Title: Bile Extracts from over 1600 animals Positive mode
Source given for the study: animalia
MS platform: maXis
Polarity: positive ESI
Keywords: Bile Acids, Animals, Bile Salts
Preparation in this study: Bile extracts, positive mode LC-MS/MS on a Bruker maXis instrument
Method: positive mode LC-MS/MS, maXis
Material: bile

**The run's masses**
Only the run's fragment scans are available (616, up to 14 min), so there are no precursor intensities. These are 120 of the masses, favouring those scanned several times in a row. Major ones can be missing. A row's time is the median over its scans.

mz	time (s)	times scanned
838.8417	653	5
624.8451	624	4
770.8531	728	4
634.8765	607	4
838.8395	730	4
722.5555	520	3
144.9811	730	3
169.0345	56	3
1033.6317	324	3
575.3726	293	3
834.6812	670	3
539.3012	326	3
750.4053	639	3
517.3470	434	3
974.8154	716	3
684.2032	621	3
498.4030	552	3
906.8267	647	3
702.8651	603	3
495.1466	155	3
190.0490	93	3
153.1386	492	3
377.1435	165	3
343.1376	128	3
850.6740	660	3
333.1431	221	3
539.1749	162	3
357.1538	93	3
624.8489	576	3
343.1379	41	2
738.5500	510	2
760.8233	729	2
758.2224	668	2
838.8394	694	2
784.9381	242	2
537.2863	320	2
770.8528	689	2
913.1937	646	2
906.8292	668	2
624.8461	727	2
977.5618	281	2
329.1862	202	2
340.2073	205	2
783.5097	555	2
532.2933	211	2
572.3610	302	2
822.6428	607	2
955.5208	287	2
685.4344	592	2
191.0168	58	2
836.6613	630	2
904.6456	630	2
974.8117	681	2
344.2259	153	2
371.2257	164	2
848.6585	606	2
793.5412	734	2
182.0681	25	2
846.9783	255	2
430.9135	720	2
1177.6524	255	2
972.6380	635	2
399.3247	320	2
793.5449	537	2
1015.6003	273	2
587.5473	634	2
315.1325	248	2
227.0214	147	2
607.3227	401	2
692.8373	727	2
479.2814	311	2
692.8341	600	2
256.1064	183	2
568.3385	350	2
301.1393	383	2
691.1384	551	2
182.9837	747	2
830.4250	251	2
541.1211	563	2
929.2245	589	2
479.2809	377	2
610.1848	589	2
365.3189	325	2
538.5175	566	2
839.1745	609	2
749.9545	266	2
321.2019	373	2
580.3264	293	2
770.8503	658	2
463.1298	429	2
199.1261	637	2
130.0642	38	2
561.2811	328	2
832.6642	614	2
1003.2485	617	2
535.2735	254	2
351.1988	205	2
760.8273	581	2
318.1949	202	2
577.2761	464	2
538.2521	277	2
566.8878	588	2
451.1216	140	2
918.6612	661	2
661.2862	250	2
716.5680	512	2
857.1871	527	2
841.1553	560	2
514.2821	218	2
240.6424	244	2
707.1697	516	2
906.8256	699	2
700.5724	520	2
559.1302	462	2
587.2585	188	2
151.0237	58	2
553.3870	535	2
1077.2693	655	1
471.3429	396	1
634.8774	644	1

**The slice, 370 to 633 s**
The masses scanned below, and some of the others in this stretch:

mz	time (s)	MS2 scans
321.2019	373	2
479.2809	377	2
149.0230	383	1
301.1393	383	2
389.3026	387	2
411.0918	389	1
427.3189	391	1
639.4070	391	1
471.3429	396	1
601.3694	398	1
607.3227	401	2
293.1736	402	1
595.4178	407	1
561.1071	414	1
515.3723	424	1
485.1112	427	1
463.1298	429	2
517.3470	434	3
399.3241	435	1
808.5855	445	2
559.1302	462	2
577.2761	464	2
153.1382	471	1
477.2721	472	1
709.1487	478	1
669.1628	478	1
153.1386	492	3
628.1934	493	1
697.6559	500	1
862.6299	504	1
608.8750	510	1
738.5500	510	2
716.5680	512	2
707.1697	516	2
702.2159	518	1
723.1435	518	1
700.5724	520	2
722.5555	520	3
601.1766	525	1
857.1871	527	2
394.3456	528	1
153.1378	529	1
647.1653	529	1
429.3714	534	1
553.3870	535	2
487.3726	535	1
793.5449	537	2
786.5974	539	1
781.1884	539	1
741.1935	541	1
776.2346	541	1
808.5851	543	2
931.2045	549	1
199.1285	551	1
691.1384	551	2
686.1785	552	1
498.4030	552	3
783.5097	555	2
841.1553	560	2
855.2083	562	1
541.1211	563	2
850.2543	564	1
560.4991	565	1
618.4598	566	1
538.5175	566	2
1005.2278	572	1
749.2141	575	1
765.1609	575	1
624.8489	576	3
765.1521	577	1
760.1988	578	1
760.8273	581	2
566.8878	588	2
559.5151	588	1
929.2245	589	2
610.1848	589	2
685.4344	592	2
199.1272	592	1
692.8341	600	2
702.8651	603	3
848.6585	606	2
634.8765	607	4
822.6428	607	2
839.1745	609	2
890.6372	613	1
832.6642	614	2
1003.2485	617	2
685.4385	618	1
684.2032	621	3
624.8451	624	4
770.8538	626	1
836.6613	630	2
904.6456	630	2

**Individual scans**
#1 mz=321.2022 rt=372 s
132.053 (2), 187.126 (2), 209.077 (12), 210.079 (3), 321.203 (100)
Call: Tentative composition C17H30NaO4+. This scan alone may not settle the call. Estimated probability 0.73.
Ranked candidates for C17H30O4 [M+Na]+:
  2-dodecyl-3-methylbut-2-enedioic acid, CCCCCCCCCCCCC(C(=O)O)=C(C)C(=O)O 0.10
  other 0.90
Peak formulas, by exact mass:
  m/z 321.203 C17H30NaO4+ precursor
  m/z 209.077 C9H14NaO4+

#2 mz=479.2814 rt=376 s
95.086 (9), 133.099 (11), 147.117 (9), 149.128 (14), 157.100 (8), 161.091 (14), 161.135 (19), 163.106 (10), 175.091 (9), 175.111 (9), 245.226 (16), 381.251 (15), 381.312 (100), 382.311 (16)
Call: Tentative composition C27H43O5S+. Estimated probability 0.70.
Peak formulas, by exact mass:
  m/z 381.312 C27H41O+ (H2O4S lost)
  m/z 175.111 C12H15O+
  m/z 161.135 C9H21S+
  m/z 157.100 C12H13+
  m/z 147.117 C11H15+
  m/z 133.099 C10H13+
  m/z 95.086 C7H11+

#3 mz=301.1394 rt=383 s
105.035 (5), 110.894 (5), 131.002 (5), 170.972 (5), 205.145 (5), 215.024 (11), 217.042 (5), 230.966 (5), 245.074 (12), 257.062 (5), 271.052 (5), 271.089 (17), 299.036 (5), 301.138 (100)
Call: Tentative composition C16H22NaO4+. This scan alone may not settle the call.

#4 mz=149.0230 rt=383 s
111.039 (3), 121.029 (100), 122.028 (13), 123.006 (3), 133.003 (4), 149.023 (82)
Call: The ion is C8H5O3+. Estimated probability 1.00.
Peak formulas, by exact mass:
  m/z 149.023 C8H5O3+ precursor
  m/z 121.029 C7H5O2+ (CO lost)

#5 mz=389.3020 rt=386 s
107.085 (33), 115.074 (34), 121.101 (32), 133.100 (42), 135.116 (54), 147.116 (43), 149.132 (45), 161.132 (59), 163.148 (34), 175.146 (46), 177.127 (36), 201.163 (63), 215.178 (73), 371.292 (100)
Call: The ion is C25H41O3+. Estimated probability 1.00. Likely class: Steroids and steroid derivatives.
Ranked candidates for C25H42O4 [M+H-H2O]+:
  Methyl Deoxycholate, COC(=O)CCC(C)C1CCC2C3CCC4CC(O)CCC4(C)C3CC(O)C12C 0.23
  COC1CCC2(C)C(CCC3C2CC(O)C2(C)C(C(C)CCC(=O)O)CCC32)C1 0.03
  other 0.74
Peak formulas, by exact mass:
  m/z 371.292 C25H39O2+ (H2O lost)
  m/z 215.178 C16H23+
  m/z 201.163 C15H21+
  m/z 177.127 C12H17O+
  m/z 175.146 C13H19+
  m/z 163.148 C12H19+
  m/z 161.132 C12H17+
  m/z 149.132 C11H17+
  m/z 147.116 C11H15+
  m/z 135.116 C10H15+
  m/z 133.100 C10H13+
  m/z 121.101 C9H13+
  m/z 115.074 C6H11O2+
  m/z 107.085 C8H11+

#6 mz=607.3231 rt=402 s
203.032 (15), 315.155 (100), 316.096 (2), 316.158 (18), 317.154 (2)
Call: Tentative composition C34H48NaO8+. This scan alone may not settle the call. Estimated probability 0.70.

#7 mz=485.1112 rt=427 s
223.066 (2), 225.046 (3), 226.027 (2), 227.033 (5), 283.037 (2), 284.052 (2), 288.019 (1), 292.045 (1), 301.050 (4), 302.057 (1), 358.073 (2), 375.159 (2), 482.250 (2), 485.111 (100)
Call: The ion is C23H21F3N2NaO3S+. Another ion of the same compound would help confirm this. Estimated probability 0.90.

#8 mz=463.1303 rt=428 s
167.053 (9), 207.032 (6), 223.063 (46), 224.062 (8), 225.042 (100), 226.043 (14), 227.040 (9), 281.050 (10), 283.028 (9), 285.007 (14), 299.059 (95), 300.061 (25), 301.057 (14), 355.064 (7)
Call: No formula scored well. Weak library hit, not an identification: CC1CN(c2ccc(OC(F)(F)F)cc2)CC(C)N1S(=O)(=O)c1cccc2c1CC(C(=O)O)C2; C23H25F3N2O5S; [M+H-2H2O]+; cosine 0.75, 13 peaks.

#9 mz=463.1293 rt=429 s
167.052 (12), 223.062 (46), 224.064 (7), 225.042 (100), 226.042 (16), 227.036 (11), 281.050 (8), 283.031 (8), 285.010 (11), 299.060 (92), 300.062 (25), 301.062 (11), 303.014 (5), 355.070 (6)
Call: Likely siloxane background ion. Estimated probability 0.92.

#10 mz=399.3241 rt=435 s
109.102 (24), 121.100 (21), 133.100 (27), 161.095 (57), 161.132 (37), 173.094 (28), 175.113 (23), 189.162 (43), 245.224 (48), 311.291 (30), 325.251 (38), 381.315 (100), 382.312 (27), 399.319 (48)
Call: The ion is C27H43O2+. Estimated probability 1.00. Likely class: Steroids and steroid derivatives.
Peak formulas, by exact mass:
  m/z 381.315 C27H41O+ (H2O lost)
  m/z 325.251 C23H33O+ (C4H10O lost)
  m/z 311.291 C20H39O2+ (C7H4 lost)
  m/z 245.224 C18H29+
  m/z 189.162 C14H21+
  m/z 175.113 C12H15O+
  m/z 173.094 C12H13O+
  m/z 161.132 C12H17+
  m/z 161.095 C11H13O+
  m/z 133.100 C10H13+
  m/z 121.100 C9H13+
  m/z 109.102 C8H13+

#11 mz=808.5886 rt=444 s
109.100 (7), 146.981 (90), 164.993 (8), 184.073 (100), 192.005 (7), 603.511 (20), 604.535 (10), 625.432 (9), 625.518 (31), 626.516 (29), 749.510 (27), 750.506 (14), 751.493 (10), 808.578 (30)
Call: Likely formula C46H82NO8P ([M+H]+, ion C46H83NO8P+). Estimated probability 0.76.
Peak formulas, by exact mass:
  m/z 808.578 C46H83NO8P+ precursor
  m/z 750.506 C42H73NO8P+ (C4H10 lost)
  m/z 749.510 C43H74O8P+ (C3H9N lost)
  m/z 604.535 C35H75NO4P+
  m/z 192.005 C5H7NO5P+
  m/z 164.993 C4H6O5P+
  m/z 109.100 C8H13+

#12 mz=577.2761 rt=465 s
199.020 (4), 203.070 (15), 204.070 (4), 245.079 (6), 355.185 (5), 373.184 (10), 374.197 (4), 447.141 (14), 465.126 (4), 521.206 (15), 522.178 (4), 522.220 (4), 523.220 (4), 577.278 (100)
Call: Likely formula C32H42O8 ([M+Na]+, ion C32H42NaO8+). This scan alone may not settle the call. Estimated probability 0.86.
Peak formulas, by exact mass:
  m/z 577.278 C32H42NaO8+ precursor
  m/z 447.141 C24H24NaO7+
  m/z 355.185 C20H28NaO4+
  m/z 203.070 C12H11O3+
  m/z 199.020 C6H8NaO6+

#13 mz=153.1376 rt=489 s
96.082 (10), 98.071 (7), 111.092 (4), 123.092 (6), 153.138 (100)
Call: The ion is C9H17N2+.

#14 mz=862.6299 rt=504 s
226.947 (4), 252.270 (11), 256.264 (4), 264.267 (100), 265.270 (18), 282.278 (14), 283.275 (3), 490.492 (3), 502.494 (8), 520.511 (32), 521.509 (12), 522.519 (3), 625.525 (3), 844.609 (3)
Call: C46H87NO13, seen as [M+H]+: Hex2Cer 18:1;O2/16:0.
Peak formulas, by exact mass:
  m/z 520.511 C34H66NO2+
  m/z 282.278 C18H36NO+
  m/z 264.267 C18H34N+
  m/z 256.264 C16H34NO+
  m/z 252.270 C17H34N+

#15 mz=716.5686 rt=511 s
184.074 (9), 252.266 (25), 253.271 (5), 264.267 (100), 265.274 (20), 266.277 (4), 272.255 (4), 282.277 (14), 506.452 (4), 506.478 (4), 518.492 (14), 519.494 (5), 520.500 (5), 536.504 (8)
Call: Likely formula C40H77NO9 ([M+H]+, ion C40H78NO9+). Estimated probability 0.97. Likely class: Sphingolipids.
Peak formulas, by exact mass:
  m/z 536.504 C34H66NO3+
  m/z 518.492 C34H64NO2+
  m/z 282.277 C18H36NO+
  m/z 272.255 C16H34NO2+
  m/z 264.267 C18H34N+
  m/z 252.266 C17H34N+

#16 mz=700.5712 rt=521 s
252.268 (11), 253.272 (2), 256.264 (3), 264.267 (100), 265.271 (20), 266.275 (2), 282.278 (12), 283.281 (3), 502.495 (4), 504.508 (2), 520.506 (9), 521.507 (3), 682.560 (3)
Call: Fragments are those of a hexosylceramide. Mass fits HexCer 18:1;O2/16:0, C40H77NO8, as [M+H]+.
Peak formulas, by exact mass:
  m/z 520.506 C34H66NO2+
  m/z 282.278 C18H36NO+
  m/z 264.267 C18H34N+
  m/z 252.268 C17H34N+

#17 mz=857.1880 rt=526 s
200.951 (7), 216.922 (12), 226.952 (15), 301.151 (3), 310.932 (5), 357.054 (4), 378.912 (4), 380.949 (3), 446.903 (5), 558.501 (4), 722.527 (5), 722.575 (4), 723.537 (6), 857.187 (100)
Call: Likely siloxane background ion. This scan alone may not settle the call. Estimated probability 0.93.

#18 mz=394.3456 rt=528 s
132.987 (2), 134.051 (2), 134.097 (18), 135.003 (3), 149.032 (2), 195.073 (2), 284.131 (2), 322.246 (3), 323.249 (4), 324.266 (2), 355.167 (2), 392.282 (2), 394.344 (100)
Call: [M+H]+ of C28H43N; best candidate, uncertain: DODPA, CC(C)(C)CC(C)(C)c1ccc(Nc2ccc(C(C)(C)CC(C)(C)C)cc2)cc1.

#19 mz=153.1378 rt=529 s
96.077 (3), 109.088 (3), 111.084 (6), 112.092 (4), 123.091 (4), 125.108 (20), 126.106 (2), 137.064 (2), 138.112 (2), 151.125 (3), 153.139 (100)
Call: The ion is C9H17N2+. Estimated probability 0.96.
Peak formulas, by exact mass:
  m/z 153.139 C9H17N2+ precursor
  m/z 125.108 C7H13N2+ (C2H4 lost)
  m/z 123.091 C7H11N2+ (C2H6 lost)

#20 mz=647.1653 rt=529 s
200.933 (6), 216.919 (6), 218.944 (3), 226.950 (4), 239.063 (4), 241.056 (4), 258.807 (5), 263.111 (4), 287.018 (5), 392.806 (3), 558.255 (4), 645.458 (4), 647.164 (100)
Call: Likely siloxane background ion. This scan alone may not settle the call. Estimated probability 0.93.

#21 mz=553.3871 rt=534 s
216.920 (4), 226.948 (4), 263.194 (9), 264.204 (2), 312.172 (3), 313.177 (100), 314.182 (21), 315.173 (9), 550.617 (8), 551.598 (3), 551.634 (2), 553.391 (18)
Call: Tentative composition C30H58NaO5S+. Estimated probability 0.67.
Ranked candidates for C30H58O5S [M+Na]+:
  Didodecyl 3,3'-sulphinylbispropionate, CCCCCCCCCCCCOC(=O)CC[S+]([O-])CCC(=O)OCCCCCCCCCCCC 0.35
  other 0.65
Peak formulas, by exact mass:
  m/z 553.391 C30H58NaO5S+ precursor
  m/z 313.177 C15H30NaO3S+

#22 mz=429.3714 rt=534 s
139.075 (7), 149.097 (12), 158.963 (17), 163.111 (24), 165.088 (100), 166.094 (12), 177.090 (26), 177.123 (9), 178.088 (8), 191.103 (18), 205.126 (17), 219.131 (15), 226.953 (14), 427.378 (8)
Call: The ion is C29H49O2+. Much of the strong signal is not assigned to this ion.

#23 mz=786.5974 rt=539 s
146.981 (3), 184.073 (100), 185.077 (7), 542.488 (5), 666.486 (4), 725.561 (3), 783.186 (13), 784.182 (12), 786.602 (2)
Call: The ion is C44H85NO8P+. Estimated probability 0.99.
Peak formulas, by exact mass:
  m/z 786.602 C44H85NO8P+ precursor
  m/z 542.488 C36H64NO2+
  m/z 184.073 C5H15NO4P+

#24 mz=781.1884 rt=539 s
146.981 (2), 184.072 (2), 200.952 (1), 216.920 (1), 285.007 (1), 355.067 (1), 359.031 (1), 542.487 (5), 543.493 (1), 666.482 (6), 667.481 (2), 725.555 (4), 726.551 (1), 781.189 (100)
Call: Likely siloxane background ion. This scan alone may not settle the call. Estimated probability 0.93.

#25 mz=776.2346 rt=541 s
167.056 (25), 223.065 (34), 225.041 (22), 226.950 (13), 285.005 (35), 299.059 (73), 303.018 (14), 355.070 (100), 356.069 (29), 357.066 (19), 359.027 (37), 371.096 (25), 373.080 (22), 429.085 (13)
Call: Likely siloxane background ion. Estimated probability 0.95.

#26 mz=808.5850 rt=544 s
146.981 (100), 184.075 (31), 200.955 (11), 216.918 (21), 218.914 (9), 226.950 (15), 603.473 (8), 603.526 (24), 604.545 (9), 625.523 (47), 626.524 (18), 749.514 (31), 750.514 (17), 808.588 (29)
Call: Tentative composition C46H83NO8P+.

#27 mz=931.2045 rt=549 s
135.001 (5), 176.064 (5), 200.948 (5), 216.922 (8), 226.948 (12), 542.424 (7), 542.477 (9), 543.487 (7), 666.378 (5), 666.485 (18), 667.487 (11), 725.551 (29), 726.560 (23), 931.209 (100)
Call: Likely siloxane background ion. This scan alone may not settle the call. Estimated probability 0.93.

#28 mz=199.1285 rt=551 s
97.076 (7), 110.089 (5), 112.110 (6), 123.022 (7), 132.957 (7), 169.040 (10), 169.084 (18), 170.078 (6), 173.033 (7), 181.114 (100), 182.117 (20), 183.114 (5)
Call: No formula scored well. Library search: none.

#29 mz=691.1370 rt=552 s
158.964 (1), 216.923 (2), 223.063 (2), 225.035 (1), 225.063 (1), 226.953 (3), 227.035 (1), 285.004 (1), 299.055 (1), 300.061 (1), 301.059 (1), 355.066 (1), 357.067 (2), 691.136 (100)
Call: Likely inorganic or metal-containing ion. This scan alone may not settle the call. Estimated probability 0.78.

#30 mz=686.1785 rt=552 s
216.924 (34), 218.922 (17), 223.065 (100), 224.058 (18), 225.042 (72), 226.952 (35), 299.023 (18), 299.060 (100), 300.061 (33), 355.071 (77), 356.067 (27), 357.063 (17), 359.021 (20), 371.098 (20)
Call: Likely siloxane background ion. Estimated probability 0.95.

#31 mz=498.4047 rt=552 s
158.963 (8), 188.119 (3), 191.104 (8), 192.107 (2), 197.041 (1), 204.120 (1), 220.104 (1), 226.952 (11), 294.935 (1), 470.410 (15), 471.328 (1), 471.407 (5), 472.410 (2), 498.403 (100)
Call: Tentative composition C31H57KNO+. Another ion of the same compound would help confirm this.

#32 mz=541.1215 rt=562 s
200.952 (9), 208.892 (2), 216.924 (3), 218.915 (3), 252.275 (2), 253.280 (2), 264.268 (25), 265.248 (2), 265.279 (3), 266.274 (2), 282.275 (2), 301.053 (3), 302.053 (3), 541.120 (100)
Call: Likely siloxane background ion. This scan alone may not settle the call. Estimated probability 0.93.

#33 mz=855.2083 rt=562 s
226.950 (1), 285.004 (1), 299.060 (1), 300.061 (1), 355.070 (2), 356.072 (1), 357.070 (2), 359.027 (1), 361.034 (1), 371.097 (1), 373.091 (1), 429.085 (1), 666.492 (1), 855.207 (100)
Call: Likely siloxane background ion. Estimated probability 0.95.

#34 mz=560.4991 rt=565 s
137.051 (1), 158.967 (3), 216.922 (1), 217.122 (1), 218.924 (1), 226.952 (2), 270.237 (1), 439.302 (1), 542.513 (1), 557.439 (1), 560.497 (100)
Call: The ion is C34H67NNaO3+. Another ion of the same compound would help confirm this.

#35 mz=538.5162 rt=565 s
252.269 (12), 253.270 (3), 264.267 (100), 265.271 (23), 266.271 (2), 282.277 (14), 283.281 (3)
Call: ceramide; Cer 18:1;O2/16:0; C34H67NO3; [M+H]+.
Peak formulas, by exact mass:
  m/z 282.277 C18H36NO+
  m/z 264.267 C18H34N+
  m/z 252.269 C17H34N+

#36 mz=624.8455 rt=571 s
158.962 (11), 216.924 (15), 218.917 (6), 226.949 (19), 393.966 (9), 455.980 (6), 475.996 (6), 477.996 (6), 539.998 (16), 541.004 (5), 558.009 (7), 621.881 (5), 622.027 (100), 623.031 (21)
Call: Likely inorganic or metal-containing ion. This scan alone may not settle the call. Estimated probability 0.78.

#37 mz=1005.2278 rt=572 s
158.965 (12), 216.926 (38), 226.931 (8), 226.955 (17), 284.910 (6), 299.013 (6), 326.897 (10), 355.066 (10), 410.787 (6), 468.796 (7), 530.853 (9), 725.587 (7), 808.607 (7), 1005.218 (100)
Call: Likely siloxane background ion. This scan alone may not settle the call. Estimated probability 0.93.

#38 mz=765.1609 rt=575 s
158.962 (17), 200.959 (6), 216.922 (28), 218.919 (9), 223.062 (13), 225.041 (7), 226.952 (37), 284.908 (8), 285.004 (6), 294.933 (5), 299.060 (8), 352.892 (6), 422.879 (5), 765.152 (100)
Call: Likely siloxane background ion. This scan alone may not settle the call. Estimated probability 0.92.

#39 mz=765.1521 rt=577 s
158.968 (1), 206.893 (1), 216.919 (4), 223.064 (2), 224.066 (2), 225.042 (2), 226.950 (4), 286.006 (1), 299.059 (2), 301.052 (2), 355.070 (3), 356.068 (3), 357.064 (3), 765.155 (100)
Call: Likely siloxane background ion. This scan alone may not settle the call. Estimated probability 0.89.

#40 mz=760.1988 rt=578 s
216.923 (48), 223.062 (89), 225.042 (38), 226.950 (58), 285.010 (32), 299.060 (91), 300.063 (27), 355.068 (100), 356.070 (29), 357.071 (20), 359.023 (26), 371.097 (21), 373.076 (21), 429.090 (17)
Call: Likely siloxane background ion. Estimated probability 0.95.

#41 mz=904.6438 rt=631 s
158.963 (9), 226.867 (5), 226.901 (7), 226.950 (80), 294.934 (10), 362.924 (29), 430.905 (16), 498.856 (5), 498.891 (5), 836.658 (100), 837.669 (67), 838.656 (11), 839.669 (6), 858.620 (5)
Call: Tentative composition C50H92NNaO9P+. Another ion of the same compound would help confirm this.

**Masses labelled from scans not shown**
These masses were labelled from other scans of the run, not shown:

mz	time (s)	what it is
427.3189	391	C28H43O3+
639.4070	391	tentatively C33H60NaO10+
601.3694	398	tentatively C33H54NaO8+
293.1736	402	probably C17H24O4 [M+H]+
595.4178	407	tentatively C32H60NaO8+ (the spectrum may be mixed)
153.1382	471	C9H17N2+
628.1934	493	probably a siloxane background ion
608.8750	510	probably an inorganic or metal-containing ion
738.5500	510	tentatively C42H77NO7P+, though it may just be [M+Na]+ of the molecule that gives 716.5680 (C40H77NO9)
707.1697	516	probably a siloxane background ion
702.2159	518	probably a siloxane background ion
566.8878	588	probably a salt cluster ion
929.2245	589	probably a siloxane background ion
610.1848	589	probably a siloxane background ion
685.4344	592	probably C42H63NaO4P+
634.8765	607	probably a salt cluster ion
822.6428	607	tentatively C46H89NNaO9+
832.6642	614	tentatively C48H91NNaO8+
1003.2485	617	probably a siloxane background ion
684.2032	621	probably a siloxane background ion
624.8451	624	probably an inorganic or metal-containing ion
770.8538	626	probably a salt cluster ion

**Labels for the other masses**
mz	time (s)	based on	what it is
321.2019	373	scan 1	tentatively C17H30NaO4+
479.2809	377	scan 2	tentatively C27H43O5S+
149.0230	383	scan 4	C8H5O3+
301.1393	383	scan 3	tentatively C16H22NaO4+
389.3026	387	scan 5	C25H41O3+
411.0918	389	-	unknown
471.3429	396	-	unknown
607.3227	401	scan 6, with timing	probably [2M+Na]+ of the molecule that gives 293.1736 (C17H24O4)
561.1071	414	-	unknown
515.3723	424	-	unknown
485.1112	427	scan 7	probably C23H21F3N2NaO3S+
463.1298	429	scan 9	probably a siloxane background ion
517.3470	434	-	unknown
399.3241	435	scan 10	C27H43O2+
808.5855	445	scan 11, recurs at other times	probably C46H82NO8P [M+H]+ (perhaps background, or a peak's tail)
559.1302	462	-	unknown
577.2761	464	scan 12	probably C32H42O8 [M+Na]+
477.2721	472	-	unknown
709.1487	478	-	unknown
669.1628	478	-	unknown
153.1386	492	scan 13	probably C9H17N2+
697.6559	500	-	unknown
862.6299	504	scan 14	putatively Hex2Cer 18:1;O2/16:0, C46H87NO13 [M+H]+
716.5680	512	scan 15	probably C40H77NO9 [M+H]+
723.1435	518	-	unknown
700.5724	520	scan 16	HexCer 18:1;O2/16:0, C40H77NO8 [M+H]+
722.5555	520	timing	probably [M+Na]+ of the molecule that gives 700.5724 (HexCer 18:1;O2/16:0)
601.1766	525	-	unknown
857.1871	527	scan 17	probably a siloxane background ion
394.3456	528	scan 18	tentatively DODPA, C28H43N [M+H]+, usually a lab contaminant
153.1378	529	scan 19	C9H17N2+
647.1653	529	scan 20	probably a siloxane background ion
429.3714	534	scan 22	probably C29H49O2+ (the spectrum may be mixed)
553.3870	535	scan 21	tentatively C30H58NaO5S+
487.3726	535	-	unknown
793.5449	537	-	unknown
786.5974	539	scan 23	C44H85NO8P+
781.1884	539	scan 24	probably a siloxane background ion
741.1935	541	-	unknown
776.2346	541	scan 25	probably a siloxane background ion
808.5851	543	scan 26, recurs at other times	tentatively C46H83NO8P+ (perhaps background, or a peak's tail)
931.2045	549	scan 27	probably a siloxane background ion
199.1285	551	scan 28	unknown
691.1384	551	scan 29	probably an inorganic or metal-containing ion
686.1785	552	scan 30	probably a siloxane background ion
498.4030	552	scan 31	tentatively C31H57KNO+
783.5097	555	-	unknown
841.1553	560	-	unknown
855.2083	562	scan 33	probably a siloxane background ion
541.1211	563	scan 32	probably a siloxane background ion
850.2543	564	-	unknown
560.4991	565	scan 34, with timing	probably [M+Na]+ of the molecule that gives 538.5175 (Cer 18:1;O2/16:0)
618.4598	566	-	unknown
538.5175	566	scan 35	Cer 18:1;O2/16:0, C34H67NO3 [M+H]+
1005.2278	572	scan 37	probably a siloxane background ion
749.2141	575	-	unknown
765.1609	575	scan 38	probably a siloxane background ion
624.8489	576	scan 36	probably an inorganic or metal-containing ion
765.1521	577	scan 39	probably a siloxane background ion
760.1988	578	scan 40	probably a siloxane background ion
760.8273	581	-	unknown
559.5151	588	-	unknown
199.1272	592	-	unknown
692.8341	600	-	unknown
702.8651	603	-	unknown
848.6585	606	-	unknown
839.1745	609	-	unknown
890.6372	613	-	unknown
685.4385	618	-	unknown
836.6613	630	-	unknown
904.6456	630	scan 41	tentatively C50H92NNaO9P+

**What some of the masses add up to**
- At 402 s, 2 masses probably come from one molecule, C17H24O4: 293.1736 [M+H]+ and 607.3227 [2M+Na]+.
- At 520 s, 2 masses probably come from one molecule, HexCer 18:1;O2/16:0 (C40H77NO8): 700.5724 [M+H]+ and 722.5555 [M+Na]+.
- At 566 s, 2 masses probably come from one molecule, Cer 18:1;O2/16:0 (C34H67NO3): 538.5175 [M+H]+ and 560.4991 [M+Na]+.